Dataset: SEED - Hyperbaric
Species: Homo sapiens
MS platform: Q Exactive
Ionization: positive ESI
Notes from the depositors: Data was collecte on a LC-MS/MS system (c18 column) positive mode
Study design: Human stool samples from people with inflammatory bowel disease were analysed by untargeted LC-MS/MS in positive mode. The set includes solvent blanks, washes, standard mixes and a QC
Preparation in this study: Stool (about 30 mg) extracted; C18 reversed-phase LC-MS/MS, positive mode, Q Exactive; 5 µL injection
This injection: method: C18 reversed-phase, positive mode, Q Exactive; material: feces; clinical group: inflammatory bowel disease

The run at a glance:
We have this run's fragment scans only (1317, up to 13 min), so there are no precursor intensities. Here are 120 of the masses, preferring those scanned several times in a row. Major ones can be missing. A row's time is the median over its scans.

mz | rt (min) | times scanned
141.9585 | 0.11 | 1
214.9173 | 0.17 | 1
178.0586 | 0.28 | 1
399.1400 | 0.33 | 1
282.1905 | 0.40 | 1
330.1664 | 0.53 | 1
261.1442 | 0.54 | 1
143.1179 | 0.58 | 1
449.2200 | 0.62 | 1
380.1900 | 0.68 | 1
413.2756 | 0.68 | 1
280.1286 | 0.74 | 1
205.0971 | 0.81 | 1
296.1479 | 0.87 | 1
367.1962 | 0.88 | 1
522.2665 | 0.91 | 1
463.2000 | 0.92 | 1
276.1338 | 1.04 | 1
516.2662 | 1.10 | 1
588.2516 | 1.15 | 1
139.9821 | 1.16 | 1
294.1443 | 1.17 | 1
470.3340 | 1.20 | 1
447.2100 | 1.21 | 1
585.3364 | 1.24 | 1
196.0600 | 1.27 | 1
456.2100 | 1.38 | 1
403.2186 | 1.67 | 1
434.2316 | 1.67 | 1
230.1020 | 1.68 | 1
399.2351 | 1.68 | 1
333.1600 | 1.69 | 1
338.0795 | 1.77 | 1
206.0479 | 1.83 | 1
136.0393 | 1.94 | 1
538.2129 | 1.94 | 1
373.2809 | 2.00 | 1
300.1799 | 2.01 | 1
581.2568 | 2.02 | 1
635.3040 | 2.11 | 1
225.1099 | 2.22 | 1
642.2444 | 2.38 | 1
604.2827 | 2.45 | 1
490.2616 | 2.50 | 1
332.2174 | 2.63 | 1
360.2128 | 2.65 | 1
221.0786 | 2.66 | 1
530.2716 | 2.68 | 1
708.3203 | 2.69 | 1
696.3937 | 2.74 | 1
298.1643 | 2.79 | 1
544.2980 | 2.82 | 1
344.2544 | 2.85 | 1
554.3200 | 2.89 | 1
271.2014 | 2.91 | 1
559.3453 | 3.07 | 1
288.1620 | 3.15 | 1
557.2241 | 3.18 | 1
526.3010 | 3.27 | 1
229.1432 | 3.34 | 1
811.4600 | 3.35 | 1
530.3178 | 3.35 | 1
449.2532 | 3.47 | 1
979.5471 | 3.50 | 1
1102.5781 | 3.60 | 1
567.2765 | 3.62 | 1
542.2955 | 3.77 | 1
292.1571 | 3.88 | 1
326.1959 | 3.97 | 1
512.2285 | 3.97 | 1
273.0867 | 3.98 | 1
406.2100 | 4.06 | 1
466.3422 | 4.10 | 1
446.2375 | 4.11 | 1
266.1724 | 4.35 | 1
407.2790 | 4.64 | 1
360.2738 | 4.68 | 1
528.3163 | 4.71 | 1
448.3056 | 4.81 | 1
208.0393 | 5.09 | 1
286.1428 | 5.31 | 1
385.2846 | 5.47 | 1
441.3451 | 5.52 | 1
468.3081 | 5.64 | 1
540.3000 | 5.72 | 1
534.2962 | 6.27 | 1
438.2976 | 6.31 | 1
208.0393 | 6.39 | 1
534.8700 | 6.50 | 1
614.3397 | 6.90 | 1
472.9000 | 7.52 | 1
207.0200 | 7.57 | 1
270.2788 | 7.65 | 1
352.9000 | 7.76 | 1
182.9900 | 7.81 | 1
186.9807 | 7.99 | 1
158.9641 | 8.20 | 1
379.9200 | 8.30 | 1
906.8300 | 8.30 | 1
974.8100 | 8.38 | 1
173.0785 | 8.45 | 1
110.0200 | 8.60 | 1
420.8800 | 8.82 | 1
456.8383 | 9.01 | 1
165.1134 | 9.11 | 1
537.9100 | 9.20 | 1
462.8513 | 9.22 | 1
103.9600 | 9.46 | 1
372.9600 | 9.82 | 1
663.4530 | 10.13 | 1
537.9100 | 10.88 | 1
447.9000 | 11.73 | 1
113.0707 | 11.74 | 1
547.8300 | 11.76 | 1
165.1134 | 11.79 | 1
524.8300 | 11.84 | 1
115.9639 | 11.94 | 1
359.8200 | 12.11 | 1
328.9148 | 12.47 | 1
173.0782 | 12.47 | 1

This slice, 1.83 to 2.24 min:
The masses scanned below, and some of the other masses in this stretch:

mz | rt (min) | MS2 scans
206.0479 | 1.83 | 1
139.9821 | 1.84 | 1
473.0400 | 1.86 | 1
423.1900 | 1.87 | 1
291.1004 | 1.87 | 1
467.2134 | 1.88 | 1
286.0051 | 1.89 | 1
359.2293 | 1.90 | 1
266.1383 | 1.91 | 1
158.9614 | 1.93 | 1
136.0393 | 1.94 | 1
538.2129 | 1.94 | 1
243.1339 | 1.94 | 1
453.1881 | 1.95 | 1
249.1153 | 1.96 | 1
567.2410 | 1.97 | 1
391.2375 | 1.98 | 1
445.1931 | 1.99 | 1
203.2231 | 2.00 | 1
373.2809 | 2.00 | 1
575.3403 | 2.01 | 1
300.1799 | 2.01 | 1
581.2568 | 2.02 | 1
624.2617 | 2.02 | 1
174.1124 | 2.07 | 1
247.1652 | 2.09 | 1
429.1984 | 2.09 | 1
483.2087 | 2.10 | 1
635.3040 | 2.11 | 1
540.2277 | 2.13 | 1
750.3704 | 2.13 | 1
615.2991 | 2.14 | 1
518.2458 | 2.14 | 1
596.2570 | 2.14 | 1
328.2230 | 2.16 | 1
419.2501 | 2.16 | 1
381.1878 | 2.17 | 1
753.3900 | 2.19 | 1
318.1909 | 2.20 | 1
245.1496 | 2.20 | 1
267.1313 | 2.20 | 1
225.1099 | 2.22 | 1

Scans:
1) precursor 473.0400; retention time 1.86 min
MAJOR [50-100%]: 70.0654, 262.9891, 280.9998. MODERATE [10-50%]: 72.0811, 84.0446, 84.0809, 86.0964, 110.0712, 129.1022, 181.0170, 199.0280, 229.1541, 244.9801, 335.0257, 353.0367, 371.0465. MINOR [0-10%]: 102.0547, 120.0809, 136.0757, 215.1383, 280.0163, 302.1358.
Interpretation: Fragments with one fitting formula: 129.1022 C6H13N2O+, 120.0809 C8H10N+, 110.0712 C5H8N3+, 102.0547 C4H8NO2+, 86.0964 C5H12N+, 84.0809 C5H10N+, 84.0446 C4H6NO+, 72.0811 C4H10N+, 70.0654 C4H8N+.

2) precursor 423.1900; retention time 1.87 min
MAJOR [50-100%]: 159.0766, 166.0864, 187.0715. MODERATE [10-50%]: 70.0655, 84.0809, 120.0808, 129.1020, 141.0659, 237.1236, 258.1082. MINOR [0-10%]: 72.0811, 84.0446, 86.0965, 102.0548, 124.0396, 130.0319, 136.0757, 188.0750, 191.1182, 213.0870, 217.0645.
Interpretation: Fragments with one fitting formula: 159.0766 C6H11N2O3+, 141.0659 C6H9N2O2+, 136.0757 C8H10NO+, 129.1020 C6H13N2O+, 124.0396 C6H6NO2+, 120.0808 C8H10N+, 102.0548 C4H8NO2+, 86.0965 C5H12N+, 84.0809 C5H10N+, 84.0446 C4H6NO+, 70.0655 C4H8N+. Ranked ion formulas (unconfirmed): C24H27N2O5+, score 0.20.

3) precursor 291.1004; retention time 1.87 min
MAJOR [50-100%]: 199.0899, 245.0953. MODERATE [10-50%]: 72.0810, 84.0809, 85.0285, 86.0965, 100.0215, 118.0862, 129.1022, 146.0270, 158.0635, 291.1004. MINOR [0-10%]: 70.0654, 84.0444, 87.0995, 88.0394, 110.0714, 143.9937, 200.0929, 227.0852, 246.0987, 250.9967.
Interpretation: Ion C11H19N2O5S+, likely [M+H]+ of C11H18N2O5S; structure open. Class: Carboxylic acids and derivatives.
Annotated peaks:
m/z 70.0654 C4H8N+
m/z 72.0810 C4H10N+
m/z 84.0444 C4H6NO+
m/z 84.0809 C5H10N+
m/z 85.0285 C4H5O2+
m/z 86.0965 C5H12N+
m/z 100.0215 C4H6NS+
m/z 118.0862 C5H12NO2+
m/z 129.1022 C6H13N2O+
m/z 143.9937 C4H2NO5+
m/z 146.0270 C5H8NO2S+
m/z 158.0635 C7H12NOS+
m/z 199.0899 C9H15N2OS+ loss of C2H4O4
m/z 245.0953 C10H17N2O3S+ loss of CH2O2
m/z 291.1004 C11H19N2O5S+ precursor
Possible structures for C11H18N2O5S [M+H]+ (probability):
CC(C)C(NC(=O)C1CSCC(C(=O)O)N1)C(=O)O (in silico) 0.19
something else 0.81

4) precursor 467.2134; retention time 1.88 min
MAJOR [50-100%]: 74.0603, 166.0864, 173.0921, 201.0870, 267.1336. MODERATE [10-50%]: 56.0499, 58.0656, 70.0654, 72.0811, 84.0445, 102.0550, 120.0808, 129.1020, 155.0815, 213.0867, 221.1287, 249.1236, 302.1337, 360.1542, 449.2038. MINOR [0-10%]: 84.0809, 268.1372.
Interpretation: Ion C21H31N4O8+, likely [M+H]+ of C21H30N4O8; structure open. Class: Polypeptides.
Annotated peaks:
m/z 56.0499 C3H6N+
m/z 58.0656 C3H8N+
m/z 70.0654 C4H8N+
m/z 72.0811 C4H10N+
m/z 74.0603 C3H8NO+
m/z 84.0445 C4H6NO+
m/z 84.0809 C5H10N+
m/z 102.0550 C4H8NO2+
m/z 120.0808 C8H10N+
m/z 129.1020 C6H13N2O+
m/z 155.0815 C7H11N2O2+
m/z 166.0864 C9H12NO2+
m/z 173.0921 C7H13N2O3+
m/z 201.0870 C8H13N2O4+
m/z 213.0867 C9H13N2O4+
m/z 221.1287 C12H17N2O2+
m/z 249.1236 C13H17N2O3+
m/z 267.1336 C13H19N2O4+
m/z 302.1337 C12H20N3O6+
m/z 360.1542 C18H22N3O5+
m/z 449.2038 C21H29N4O7+ loss of H2O
Possible structures for C21H30N4O8 [M+H]+ (probability):
CC(N)C(=O)NC(CCC(=O)O)C(=O)NC(C(=O)NC(Cc1ccccc1)C(=O)O)C(C)O 0.46
something else 0.54

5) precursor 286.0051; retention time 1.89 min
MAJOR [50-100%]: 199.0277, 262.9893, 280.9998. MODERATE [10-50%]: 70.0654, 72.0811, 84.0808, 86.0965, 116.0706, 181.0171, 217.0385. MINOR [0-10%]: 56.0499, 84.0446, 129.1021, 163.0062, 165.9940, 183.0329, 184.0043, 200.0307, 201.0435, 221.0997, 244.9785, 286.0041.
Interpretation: Fragments with one fitting formula: 84.0808 C5H10N+, 72.0811 C4H10N+, 70.0654 C4H8N+.

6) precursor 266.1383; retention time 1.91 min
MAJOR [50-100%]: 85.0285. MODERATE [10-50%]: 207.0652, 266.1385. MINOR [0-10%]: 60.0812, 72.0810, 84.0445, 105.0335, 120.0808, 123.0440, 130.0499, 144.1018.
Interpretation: C14H20NO4, seen as [M]+. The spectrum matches Benzoyl-carnitine, C[N+](C)(C)CC(CC(=O)O)OC(=O)c1ccccc1 (MSI level 2).
Annotated peaks:
m/z 60.0812 C3H10N+ protonated trimethylamine
m/z 85.0285 C4H5O2+ acylcarnitine marker
m/z 105.0335 C7H5O+ benzoyl
m/z 123.0440 C7H7O2+ (piece *OC(=O)c1ccccc1)
m/z 144.1018 C7H14NO2+
m/z 207.0652 C11H11O4+ (piece *CC(CC(=O)O)OC(=O)c1ccccc1)
m/z 266.1385 C14H20NO4+ precursor

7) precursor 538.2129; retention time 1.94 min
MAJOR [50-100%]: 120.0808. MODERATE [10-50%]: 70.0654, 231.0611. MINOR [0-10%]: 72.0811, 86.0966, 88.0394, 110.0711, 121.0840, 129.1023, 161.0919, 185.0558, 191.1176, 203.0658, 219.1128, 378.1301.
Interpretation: Fragments with one fitting formula: 120.0808 C8H10N+, 70.0654 C4H8N+.

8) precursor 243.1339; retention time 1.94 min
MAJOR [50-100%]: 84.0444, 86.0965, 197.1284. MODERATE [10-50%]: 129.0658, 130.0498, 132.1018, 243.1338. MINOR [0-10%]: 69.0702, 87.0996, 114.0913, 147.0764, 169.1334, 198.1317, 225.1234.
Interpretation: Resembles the [M+H]+ spectrum of Pyroglutamylvaline (CC(C)C(NC(=O)C1CCC(=O)N1)C(=O)O, m/z 229.1183); the precursor differs by +CH2. 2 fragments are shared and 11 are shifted. Ion C11H19N2O4+, neutral C11H18N2O4. Probably one more CH2 (methylated form or homolog); the site is not known. The link is tentative.
Annotated peaks:
m/z 69.0702 C5H9+
m/z 84.0444 C4H6NO+
m/z 86.0965 C5H12N+
m/z 114.0913 C6H12NO+
m/z 129.0658 C5H9N2O2+
m/z 132.1018 C6H14NO2+
m/z 169.1334 C9H17N2O+ loss of C2H2O3
m/z 197.1284 C10H17N2O2+ loss of CH2O2
m/z 225.1234 C11H17N2O3+ loss of H2O
m/z 243.1338 C11H19N2O4+ precursor

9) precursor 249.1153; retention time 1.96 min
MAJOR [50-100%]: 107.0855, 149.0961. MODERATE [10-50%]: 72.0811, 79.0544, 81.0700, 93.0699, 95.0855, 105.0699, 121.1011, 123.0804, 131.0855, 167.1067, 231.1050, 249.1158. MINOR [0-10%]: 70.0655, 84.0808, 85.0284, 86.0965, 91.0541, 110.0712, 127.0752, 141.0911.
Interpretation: Neutral losses: H2O to 231.1050. Fragments with one fitting formula: 141.0911 C8H13O2+, 131.0855 C10H11+, 127.0752 C7H11O2+, 121.1011 C9H13+, 107.0855 C8H11+, 105.0699 C8H9+, 95.0855 C7H11+, 93.0699 C7H9+, 91.0541 C7H7+, 85.0284 C4H5O2+, 84.0808 C5H10N+, 81.0700 C6H9+, 79.0544 C6H7+, 70.0655 C4H8N+.

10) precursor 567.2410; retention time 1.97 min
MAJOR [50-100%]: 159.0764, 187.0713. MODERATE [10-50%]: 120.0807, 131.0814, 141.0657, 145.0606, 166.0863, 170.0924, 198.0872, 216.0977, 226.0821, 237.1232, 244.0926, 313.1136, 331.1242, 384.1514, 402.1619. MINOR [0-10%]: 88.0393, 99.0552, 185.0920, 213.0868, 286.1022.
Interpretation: Ion C24H35N6O10+, likely [M+H]+ of C24H34N6O10; structure open. Class: Polypeptides.
Annotated peaks:
m/z 88.0393 C3H6NO2+
m/z 99.0552 C4H7N2O+
m/z 120.0807 C8H10N+
m/z 131.0814 C5H11N2O2+
m/z 141.0657 C6H9N2O2+
m/z 145.0606 C5H9N2O3+
m/z 159.0764 C6H11N2O3+
m/z 166.0863 C9H12NO2+
m/z 170.0924 C7H12N3O2+
m/z 185.0920 C8H13N2O3+
m/z 187.0713 C7H11N2O4+
m/z 198.0872 C8H12N3O3+
m/z 213.0868 C9H13N2O4+
m/z 216.0977 C8H14N3O4+
m/z 226.0821 C9H12N3O4+
m/z 237.1232 C12H17N2O3+
m/z 244.0926 C9H14N3O5+
m/z 331.1242 C12H19N4O7+
m/z 384.1514 C15H22N5O7+
m/z 402.1619 C15H24N5O8+

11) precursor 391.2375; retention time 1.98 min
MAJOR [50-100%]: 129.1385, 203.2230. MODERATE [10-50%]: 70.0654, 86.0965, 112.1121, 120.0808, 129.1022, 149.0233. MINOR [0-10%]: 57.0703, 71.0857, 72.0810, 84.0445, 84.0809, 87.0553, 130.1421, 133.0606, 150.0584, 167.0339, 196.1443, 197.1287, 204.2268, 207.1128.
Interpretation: Fragments with one fitting formula: 129.1385 C7H17N2+, 129.1022 C6H13N2O+, 120.0808 C8H10N+, 112.1121 C7H14N+, 86.0965 C5H12N+, 84.0809 C5H10N+, 72.0810 C4H10N+, 71.0857 C5H11+, 70.0654 C4H8N+. Ranked ion formulas (unconfirmed): C17H35N4O4S+, score 0.30.

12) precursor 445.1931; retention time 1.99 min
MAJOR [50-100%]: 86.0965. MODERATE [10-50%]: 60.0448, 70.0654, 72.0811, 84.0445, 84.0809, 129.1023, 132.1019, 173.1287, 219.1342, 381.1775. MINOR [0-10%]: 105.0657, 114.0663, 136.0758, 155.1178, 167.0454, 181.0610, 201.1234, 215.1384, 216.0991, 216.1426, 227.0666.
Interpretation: Ion C18H29N4O9+, likely [M+H]+ of C18H28N4O9; structure open.
Annotated peaks:
m/z 60.0448 C2H6NO+
m/z 70.0654 C4H8N+
m/z 72.0811 C4H10N+
m/z 84.0445 C4H6NO+
m/z 84.0809 C5H10N+
m/z 86.0965 C5H12N+
m/z 105.0657 C3H9N2O2+
m/z 114.0663 C4H8N3O+
m/z 129.1023 C6H13N2O+
m/z 132.1019 C6H14NO2+
m/z 136.0758 C8H10NO+
m/z 155.1178 C8H15N2O+
m/z 167.0454 C7H7N2O3+
m/z 173.1287 C8H17N2O2+
m/z 181.0610 C8H9N2O3+
m/z 201.1234 C9H17N2O3+
m/z 215.1384 C10H19N2O3+
m/z 219.1342 C9H19N2O4+
m/z 227.0666 C9H11N2O5+
m/z 381.1775 C17H25N4O6+ loss of CH2O2 + H2O
Possible structures for C18H28N4O9 [M+H]+ (probability):
CCC(C)C(NC(=O)C(CO)NC(=O)C(CC(=O)O)NC(=O)C1CCC(=O)N1)C(=O)O (in silico) 0.16
something else 0.84

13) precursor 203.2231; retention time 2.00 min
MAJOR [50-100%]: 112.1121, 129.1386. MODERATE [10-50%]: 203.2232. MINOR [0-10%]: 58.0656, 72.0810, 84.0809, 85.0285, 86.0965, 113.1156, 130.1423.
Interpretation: Neutral formula C10H26N4 ([M+H]+); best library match Spermine, SMILES NCCCNCCCCNCCCN. Isomers are not excluded. Class: Organonitrogen compounds.
Annotated peaks:
m/z 58.0656 C3H8N+
m/z 72.0810 C4H10N+
m/z 84.0809 C5H10N+
m/z 129.1386 C7H17N2+ (piece *CCCCNCCCN)
m/z 203.2232 C10H27N4+ precursor

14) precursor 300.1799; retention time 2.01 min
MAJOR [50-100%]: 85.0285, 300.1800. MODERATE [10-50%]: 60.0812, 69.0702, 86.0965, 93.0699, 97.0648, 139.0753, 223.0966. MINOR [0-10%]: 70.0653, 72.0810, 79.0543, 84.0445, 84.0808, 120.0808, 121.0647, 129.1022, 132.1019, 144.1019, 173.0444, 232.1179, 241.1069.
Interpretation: Fragments are those of a acylcarnitine. Mass fits CAR 8:2;O, C15H25NO5, as [M+H]+. Only the carbons, unsaturation and extra oxygens of the chain are known.
Annotated peaks:
m/z 60.0812 C3H10N+
m/z 69.0702 C5H9+
m/z 70.0653 C4H8N+
m/z 72.0810 C4H10N+
m/z 79.0543 C6H7+
m/z 84.0445 C4H6NO+
m/z 84.0808 C5H10N+
m/z 85.0285 C4H5O2+
m/z 86.0965 C5H12N+
m/z 93.0699 C7H9+
m/z 97.0648 C6H9O+
m/z 120.0808 C8H10N+
m/z 121.0647 C8H9O+
m/z 132.1019 C6H14NO2+
m/z 139.0753 C8H11O2+
m/z 144.1019 C7H14NO2+
m/z 173.0444 C7H9O5+
m/z 223.0966 C12H15O4+
m/z 232.1179 C10H18NO5+ loss of C5H8
m/z 241.1069 C12H17O5+ loss of C3H9N
m/z 300.1800 C15H26NO5+ precursor

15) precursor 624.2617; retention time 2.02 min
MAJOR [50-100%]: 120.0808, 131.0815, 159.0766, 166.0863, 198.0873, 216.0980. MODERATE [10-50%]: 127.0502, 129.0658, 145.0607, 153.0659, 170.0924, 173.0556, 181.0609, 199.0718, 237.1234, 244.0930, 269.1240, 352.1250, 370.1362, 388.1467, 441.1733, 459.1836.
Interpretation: Best ion formula, uncertain: C26H38N7O11+.
Annotated peaks:
m/z 120.0808 C8H10N+
m/z 127.0502 C5H7N2O2+
m/z 129.0658 C5H9N2O2+
m/z 131.0815 C5H11N2O2+
m/z 145.0607 C5H9N2O3+
m/z 153.0659 C7H9N2O2+
m/z 159.0766 C6H11N2O3+
m/z 166.0863 C9H12NO2+
m/z 170.0924 C7H12N3O2+
m/z 173.0556 C6H9N2O4+
m/z 181.0609 C8H9N2O3+
m/z 198.0873 C8H12N3O3+
m/z 216.0980 C8H14N3O4+
m/z 237.1234 C12H17N2O3+
m/z 244.0930 C9H14N3O5+
m/z 370.1362 C14H20N5O7+
m/z 388.1467 C14H22N5O8+
m/z 441.1733 C17H25N6O8+
m/z 459.1836 C17H27N6O9+

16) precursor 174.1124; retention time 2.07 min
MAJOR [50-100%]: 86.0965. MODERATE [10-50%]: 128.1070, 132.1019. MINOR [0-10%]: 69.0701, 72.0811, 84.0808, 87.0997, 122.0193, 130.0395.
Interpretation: Ion C8H16NO3+, likely [M+H]+ of C8H15NO3; structure open. Class: Carboxylic acids and derivatives.
Annotated peaks:
m/z 69.0701 C5H9+
m/z 86.0965 C5H12N+ loss of C3H4O3
m/z 128.1070 C7H14NO+ loss of CH2O2
m/z 132.1019 C6H14NO2+ loss of C2H2O
Possible structures for C8H15NO3 [M+H]+ (probability):
N-acetyl-l-leucine, CC(=O)NC(CC(C)C)C(=O)O 0.19
N-Acetyl-allo-isoleucine, CCC(C)C(NC(C)=O)C(=O)O 0.12
N-acetyl-d-norleucine, CCCCC(NC(C)=O)C(=O)O 0.10
something else 0.59

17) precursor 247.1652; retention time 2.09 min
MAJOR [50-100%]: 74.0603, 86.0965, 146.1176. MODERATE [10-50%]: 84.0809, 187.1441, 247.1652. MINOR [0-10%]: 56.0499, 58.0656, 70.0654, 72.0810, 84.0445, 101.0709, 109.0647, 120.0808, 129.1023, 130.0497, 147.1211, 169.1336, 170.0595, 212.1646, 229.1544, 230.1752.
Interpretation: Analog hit: Thr-Ile | CCC(C)C(NC(=O)C(N)C(C)O)C(=O)O | [M+H]+ | delta +14.0157 | +CH2. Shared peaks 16, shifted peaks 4. Ion C11H23N2O4+, neutral C11H22N2O4. Suggests one more CH2 (methylated form or homolog). The scaffold is a hypothesis.
Annotated peaks:
m/z 56.0499 C3H6N+
m/z 58.0656 C3H8N+
m/z 70.0654 C4H8N+
m/z 72.0810 C4H10N+
m/z 74.0603 C3H8NO+
m/z 84.0445 C4H6NO+
m/z 84.0809 C5H10N+
m/z 86.0965 C5H12N+
m/z 101.0709 C4H9N2O+
m/z 120.0808 C8H10N+
m/z 129.1023 C6H13N2O+
m/z 146.1176 C7H16NO2+
m/z 169.1336 C9H17N2O+ loss of C2H6O3
m/z 187.1441 C9H19N2O2+ loss of C2H4O2
m/z 229.1544 C11H21N2O3+ loss of H2O
m/z 247.1652 C11H23N2O4+ precursor

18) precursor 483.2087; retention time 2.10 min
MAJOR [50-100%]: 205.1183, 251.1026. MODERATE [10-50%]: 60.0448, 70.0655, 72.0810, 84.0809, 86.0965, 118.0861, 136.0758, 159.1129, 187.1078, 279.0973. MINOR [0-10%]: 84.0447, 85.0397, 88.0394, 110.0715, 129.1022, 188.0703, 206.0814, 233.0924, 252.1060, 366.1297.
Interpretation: Ion C21H31N4O9+, likely [M+H]+ of C21H30N4O9; structure open. Class: Polypeptides.
Annotated peaks:
m/z 60.0448 C2H6NO+
m/z 70.0655 C4H8N+
m/z 72.0810 C4H10N+
m/z 84.0447 C4H6NO+
m/z 84.0809 C5H10N+
m/z 85.0397 C3H5N2O+
m/z 86.0965 C5H12N+
m/z 88.0394 C3H6NO2+
m/z 110.0715 C5H8N3+
m/z 118.0861 C5H12NO2+
m/z 129.1022 C6H13N2O+
m/z 136.0758 C8H10NO+
m/z 159.1129 C7H15N2O2+
m/z 187.1078 C8H15N2O3+
m/z 188.0703 C11H10NO2+
m/z 205.1183 C8H17N2O4+
m/z 206.0814 C11H12NO3+
m/z 233.0924 C12H13N2O3+
m/z 251.1026 C12H15N2O4+
m/z 279.0973 C13H15N2O5+
m/z 366.1297 C16H20N3O7+
Possible structures for C21H30N4O9 [M+H]+ (probability):
CC(C)C(NC(=O)C(CO)NC(=O)C(Cc1ccc(O)cc1)NC(=O)C(N)CC(=O)O)C(=O)O (in silico) 0.22
something else 0.78

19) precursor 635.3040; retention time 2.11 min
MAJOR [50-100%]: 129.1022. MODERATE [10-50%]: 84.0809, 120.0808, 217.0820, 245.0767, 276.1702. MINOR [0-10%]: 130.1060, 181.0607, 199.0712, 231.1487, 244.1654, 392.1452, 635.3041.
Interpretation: Ion C29H43N6O10+, likely [M+H]+ of C29H42N6O10; structure open. Class: Polypeptides.
Annotated peaks:
m/z 84.0809 C5H10N+
m/z 120.0808 C8H10N+
m/z 129.1022 C6H13N2O+
m/z 181.0607 C8H9N2O3+
m/z 217.0820 C8H13N2O5+
m/z 245.0767 C9H13N2O6+
m/z 276.1702 C15H22N3O2+
m/z 635.3041 C29H43N6O10+ precursor
Possible structures for C29H42N6O10 [M+H]+ (probability):
NCCCCC(NC(=O)C(Cc1ccccc1)NC(=O)C(CCC(=O)O)NC(=O)C(N)CC(=O)O)C(=O)N1CCCC1C(=O)O (in silico) 0.20
something else 0.80

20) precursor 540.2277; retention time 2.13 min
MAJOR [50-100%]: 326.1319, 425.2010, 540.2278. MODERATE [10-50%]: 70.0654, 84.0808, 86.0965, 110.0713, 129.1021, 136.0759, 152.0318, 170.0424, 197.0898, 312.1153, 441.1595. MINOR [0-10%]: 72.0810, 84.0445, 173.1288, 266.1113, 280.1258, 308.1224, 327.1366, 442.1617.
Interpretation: Ion C21H35N5NaO10+, likely [M+Na]+ of C21H35N5O10; structure open. Another ion of the same compound would help confirm this.
Annotated peaks:
m/z 70.0654 C4H8N+
m/z 72.0810 C4H10N+
m/z 84.0445 C4H6NO+
m/z 84.0808 C5H10N+
m/z 86.0965 C5H12N+
m/z 110.0713 C5H8N3+
m/z 129.1021 C6H13N2O+
m/z 136.0759 C8H10NO+
m/z 152.0318 C5H7NNaO3+
m/z 170.0424 C5H9NNaO4+
m/z 173.1288 C8H17N2O2+
m/z 197.0898 C7H14N2NaO3+
m/z 266.1113 C10H17N3NaO4+
m/z 308.1224 C12H19N3NaO5+
m/z 425.2010 C17H30N4NaO7+
m/z 441.1595 C16H26N4NaO9+ loss of C5H9NO
m/z 540.2278 C21H35N5NaO10+ precursor

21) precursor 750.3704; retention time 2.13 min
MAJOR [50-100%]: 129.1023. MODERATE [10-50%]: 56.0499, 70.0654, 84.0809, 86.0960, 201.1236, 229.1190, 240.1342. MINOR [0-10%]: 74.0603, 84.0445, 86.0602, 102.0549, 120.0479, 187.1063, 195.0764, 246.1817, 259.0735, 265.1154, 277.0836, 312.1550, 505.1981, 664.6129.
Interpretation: Fragments with one fitting formula: 129.1023 C6H13N2O+, 86.0960 C5H12N+, 86.0602 C4H8NO+, 84.0809 C5H10N+, 84.0445 C4H6NO+, 74.0603 C3H8NO+, 70.0654 C4H8N+, 56.0499 C3H6N+.

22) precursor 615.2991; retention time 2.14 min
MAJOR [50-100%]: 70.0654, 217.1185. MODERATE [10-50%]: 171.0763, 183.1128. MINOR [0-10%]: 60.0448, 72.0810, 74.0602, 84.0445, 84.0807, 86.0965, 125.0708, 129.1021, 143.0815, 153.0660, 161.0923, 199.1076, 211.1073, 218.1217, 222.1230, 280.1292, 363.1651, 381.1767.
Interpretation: Fragments with one fitting formula: 171.0763 C7H11N2O3+, 143.0815 C6H11N2O2+, 129.1021 C6H13N2O+, 74.0602 C3H8NO+, 70.0654 C4H8N+.

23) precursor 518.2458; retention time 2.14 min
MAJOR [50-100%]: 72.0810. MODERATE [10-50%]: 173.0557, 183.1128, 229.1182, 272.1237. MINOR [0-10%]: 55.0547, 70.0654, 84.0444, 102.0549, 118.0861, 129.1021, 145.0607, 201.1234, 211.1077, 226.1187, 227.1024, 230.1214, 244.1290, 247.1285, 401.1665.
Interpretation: Elutes with scan 20, and the two masses fit one molecule, C21H35N5O10, as [M+Na]+ there and [M+H]+ here. So this ion is probably C21H36N5O10+.
Annotated peaks:
m/z 72.0810 C4H10N+
m/z 84.0444 C4H6NO+
m/z 102.0549 C4H8NO2+
m/z 118.0861 C5H12NO2+
m/z 173.0557 C6H9N2O4+
m/z 183.1128 C9H15N2O2+
m/z 226.1187 C10H16N3O3+
m/z 229.1182 C10H17N2O4+
m/z 244.1290 C10H18N3O4+
m/z 247.1285 C10H19N2O5+
m/z 272.1237 C11H18N3O5+
m/z 401.1665 C16H25N4O8+
Possible structures for C21H35N5O10 [M+H]+ (probability):
CC(C)C(NC(=O)C(CCC(=O)O)NC(=O)C(NC(=O)CNC(=O)C(N)CC(=O)O)C(C)C)C(=O)O (in silico) 0.15
something else 0.85

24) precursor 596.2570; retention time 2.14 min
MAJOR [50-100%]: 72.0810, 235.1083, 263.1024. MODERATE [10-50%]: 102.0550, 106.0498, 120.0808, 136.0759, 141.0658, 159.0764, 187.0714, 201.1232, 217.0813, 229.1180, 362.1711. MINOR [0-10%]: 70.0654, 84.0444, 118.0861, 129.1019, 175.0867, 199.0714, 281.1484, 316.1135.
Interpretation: Fragments with one fitting formula: 159.0764 C6H11N2O3+, 141.0658 C6H9N2O2+, 136.0759 C8H10NO+, 129.1019 C6H13N2O+, 120.0808 C8H10N+, 118.0861 C5H12NO2+, 106.0498 C3H8NO3+, 102.0550 C4H8NO2+, 84.0444 C4H6NO+, 72.0810 C4H10N+, 70.0654 C4H8N+. Ranked ion formulas (unconfirmed): C29H39N3NaO9+, score 0.11.

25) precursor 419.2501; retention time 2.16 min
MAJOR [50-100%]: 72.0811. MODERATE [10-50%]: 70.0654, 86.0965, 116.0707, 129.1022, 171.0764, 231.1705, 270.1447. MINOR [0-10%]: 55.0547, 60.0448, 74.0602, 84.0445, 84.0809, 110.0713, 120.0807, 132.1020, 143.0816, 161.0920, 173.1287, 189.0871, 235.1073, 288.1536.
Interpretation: Ion C18H35N4O7+, likely [M+H]+ of C18H34N4O7; structure open. Class: Carboxylic acids and derivatives.
Annotated peaks:
m/z 55.0547 C4H7+
m/z 60.0448 C2H6NO+
m/z 70.0654 C4H8N+
m/z 72.0811 C4H10N+
m/z 84.0445 C4H6NO+
m/z 84.0809 C5H10N+
m/z 86.0965 C5H12N+
m/z 110.0713 C5H8N3+
m/z 116.0707 C5H10NO2+
m/z 120.0807 C8H10N+
m/z 129.1022 C6H13N2O+
m/z 143.0816 C6H11N2O2+
m/z 161.0920 C6H13N2O3+
m/z 171.0764 C7H11N2O3+
m/z 173.1287 C8H17N2O2+
m/z 189.0871 C7H13N2O4+
m/z 231.1705 C11H23N2O3+
m/z 270.1447 C12H20N3O4+
Possible structures for C18H34N4O7 [M+H]+ (probability):
CC(C)CC(NC(=O)C(NC(=O)C(NC(=O)C(N)CO)C(C)O)C(C)C)C(=O)O 0.22
CCC(C)C(NC(=O)C(NC(=O)C(NC(=O)C(N)CO)C(C)O)C(C)C)C(=O)O (in silico) 0.03
something else 0.75

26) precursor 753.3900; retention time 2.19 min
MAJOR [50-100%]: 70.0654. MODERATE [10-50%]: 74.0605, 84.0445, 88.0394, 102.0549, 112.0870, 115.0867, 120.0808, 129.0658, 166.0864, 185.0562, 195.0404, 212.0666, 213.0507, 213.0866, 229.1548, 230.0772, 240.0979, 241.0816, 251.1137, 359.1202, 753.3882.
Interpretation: Fragments with one fitting formula: 129.0658 C5H9N2O2+, 120.0808 C8H10N+, 115.0867 C5H11N2O+, 112.0870 C5H10N3+, 102.0549 C4H8NO2+, 88.0394 C3H6NO2+, 84.0445 C4H6NO+, 74.0605 C3H8NO+, 70.0654 C4H8N+.

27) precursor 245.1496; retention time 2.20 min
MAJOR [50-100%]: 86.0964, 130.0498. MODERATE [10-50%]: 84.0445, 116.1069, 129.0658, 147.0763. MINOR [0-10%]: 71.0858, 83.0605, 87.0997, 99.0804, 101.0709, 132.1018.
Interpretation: [M+H]+ of C11H20N2O4; best candidate, uncertain: isocaproylglutamine, CC(C)CCC(=O)NC(CCC(N)=O)C(=O)O. Class: Carboxylic acids and derivatives.
Annotated peaks:
m/z 71.0858 C5H11+
m/z 83.0605 C4H7N2+
m/z 84.0445 C4H6NO+
m/z 86.0964 C5H12N+
m/z 99.0804 C6H11O+
m/z 101.0709 C4H9N2O+
m/z 116.1069 C6H14NO+
m/z 129.0658 C5H9N2O2+
m/z 130.0498 C5H8NO3+
m/z 132.1018 C6H14NO2+
m/z 147.0763 C5H11N2O3+ loss of C6H10O
Possible structures for C11H20N2O4 [M+H]+ (probability):
isocaproylglutamine, CC(C)CCC(=O)NC(CCC(N)=O)C(=O)O 0.58
hexanoylglutamine, CCCCCC(=O)NC(CCC(N)=O)C(=O)O 0.17
something else 0.25

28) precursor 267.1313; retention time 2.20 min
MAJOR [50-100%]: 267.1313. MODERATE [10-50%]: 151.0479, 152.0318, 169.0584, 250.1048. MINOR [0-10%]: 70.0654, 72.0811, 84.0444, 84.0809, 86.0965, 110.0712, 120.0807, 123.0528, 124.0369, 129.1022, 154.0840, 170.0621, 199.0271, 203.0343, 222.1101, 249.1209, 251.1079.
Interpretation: Appears at about the same time as scan 27, and the two masses fit one molecule, C11H20N2O4, as [M+H]+ there and [M+Na]+ here. From this scan alone: [M+Na]+ of C11H20N2O4; probably hexanoylglutamine, CCCCCC(=O)NC(CCC(N)=O)C(=O)O or a near isomer. Class: Carboxylic acids and derivatives.
Annotated peaks:
m/z 70.0654 C4H8N+
m/z 72.0811 C4H10N+
m/z 84.0809 C5H10N+
m/z 86.0965 C5H12N+
m/z 120.0807 C8H10N+
m/z 123.0528 C4H8N2NaO+
m/z 124.0369 C4H7NNaO2+
m/z 129.1022 C6H13N2O+
m/z 151.0479 C5H8N2NaO2+
m/z 152.0318 C5H7NNaO3+
m/z 154.0840 C6H13NNaO2+
m/z 169.0584 C5H10N2NaO3+ loss of C6H10O
m/z 222.1101 C10H17NNaO3+ loss of CH3NO
m/z 249.1209 C11H18N2NaO3+ loss of H2O
m/z 250.1048 C11H17NNaO4+ loss of NH3
m/z 267.1313 C11H20N2NaO4+ precursor
Possible structures for C11H20N2O4 [M+Na]+ (probability):
hexanoylglutamine, CCCCCC(=O)NC(CCC(N)=O)C(=O)O 0.27
isocaproylglutamine, CC(C)CCC(=O)NC(CCC(N)=O)C(=O)O 0.06
something else 0.67

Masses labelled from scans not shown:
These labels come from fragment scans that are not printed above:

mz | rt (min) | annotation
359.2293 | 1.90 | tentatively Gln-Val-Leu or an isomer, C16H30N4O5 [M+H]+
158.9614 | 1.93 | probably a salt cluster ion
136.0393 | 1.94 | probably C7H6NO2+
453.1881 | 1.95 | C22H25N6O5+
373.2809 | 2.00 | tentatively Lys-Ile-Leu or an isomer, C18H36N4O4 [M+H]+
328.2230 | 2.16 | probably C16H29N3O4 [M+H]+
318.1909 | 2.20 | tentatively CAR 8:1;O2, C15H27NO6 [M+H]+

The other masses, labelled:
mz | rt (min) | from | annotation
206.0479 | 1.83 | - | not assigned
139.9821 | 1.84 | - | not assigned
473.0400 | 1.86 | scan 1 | not assigned
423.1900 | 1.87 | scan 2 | not assigned
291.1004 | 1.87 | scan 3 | probably C11H18N2O5S [M+H]+
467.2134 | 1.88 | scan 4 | probably C21H30N4O8 [M+H]+
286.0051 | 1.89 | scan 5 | not assigned
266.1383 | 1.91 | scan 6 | putatively Benzoyl-carnitine, C14H20NO4 [M]+
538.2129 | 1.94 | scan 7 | not assigned
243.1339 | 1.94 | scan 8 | probably C11H18N2O4 [M+H]+
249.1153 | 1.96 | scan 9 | not assigned
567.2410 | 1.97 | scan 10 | probably C24H34N6O10 [M+H]+
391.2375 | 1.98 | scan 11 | not assigned
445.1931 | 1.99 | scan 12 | probably C18H28N4O9 [M+H]+
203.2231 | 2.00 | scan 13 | putatively Spermine, C10H26N4 [M+H]+
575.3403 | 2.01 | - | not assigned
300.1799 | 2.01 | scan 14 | CAR 8:2;O, C15H25NO5 [M+H]+
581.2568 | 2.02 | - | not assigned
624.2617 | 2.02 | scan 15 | tentatively C26H38N7O11+
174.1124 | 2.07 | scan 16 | probably C8H15NO3 [M+H]+
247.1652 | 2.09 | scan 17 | probably C11H22N2O4 [M+H]+
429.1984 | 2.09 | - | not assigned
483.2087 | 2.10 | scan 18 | probably C21H30N4O9 [M+H]+
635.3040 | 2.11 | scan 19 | probably C29H42N6O10 [M+H]+
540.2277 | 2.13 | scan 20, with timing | probably [M+Na]+ of the molecule that gives 518.2458 (C21H35N5O10)
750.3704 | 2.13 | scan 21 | not assigned
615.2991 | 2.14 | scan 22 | not assigned
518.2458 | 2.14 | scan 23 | probably C21H35N5O10 [M+H]+
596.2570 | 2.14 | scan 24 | not assigned
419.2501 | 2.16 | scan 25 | probably C18H34N4O7 [M+H]+
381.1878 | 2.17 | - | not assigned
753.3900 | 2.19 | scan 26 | not assigned
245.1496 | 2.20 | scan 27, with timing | tentatively isocaproylglutamine, C11H20N2O4 [M+H]+, though it may just be [M+H]+ of the molecule that gives 267.1313 (likely hexanoylglutamine or an isomer)
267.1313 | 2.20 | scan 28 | likely hexanoylglutamine or an isomer, C11H20N2O4 [M+Na]+
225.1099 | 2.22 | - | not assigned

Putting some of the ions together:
- At 2.14 min, 2 masses probably come from one molecule, C21H35N5O10: 518.2458 [M+H]+ and 540.2277 [M+Na]+.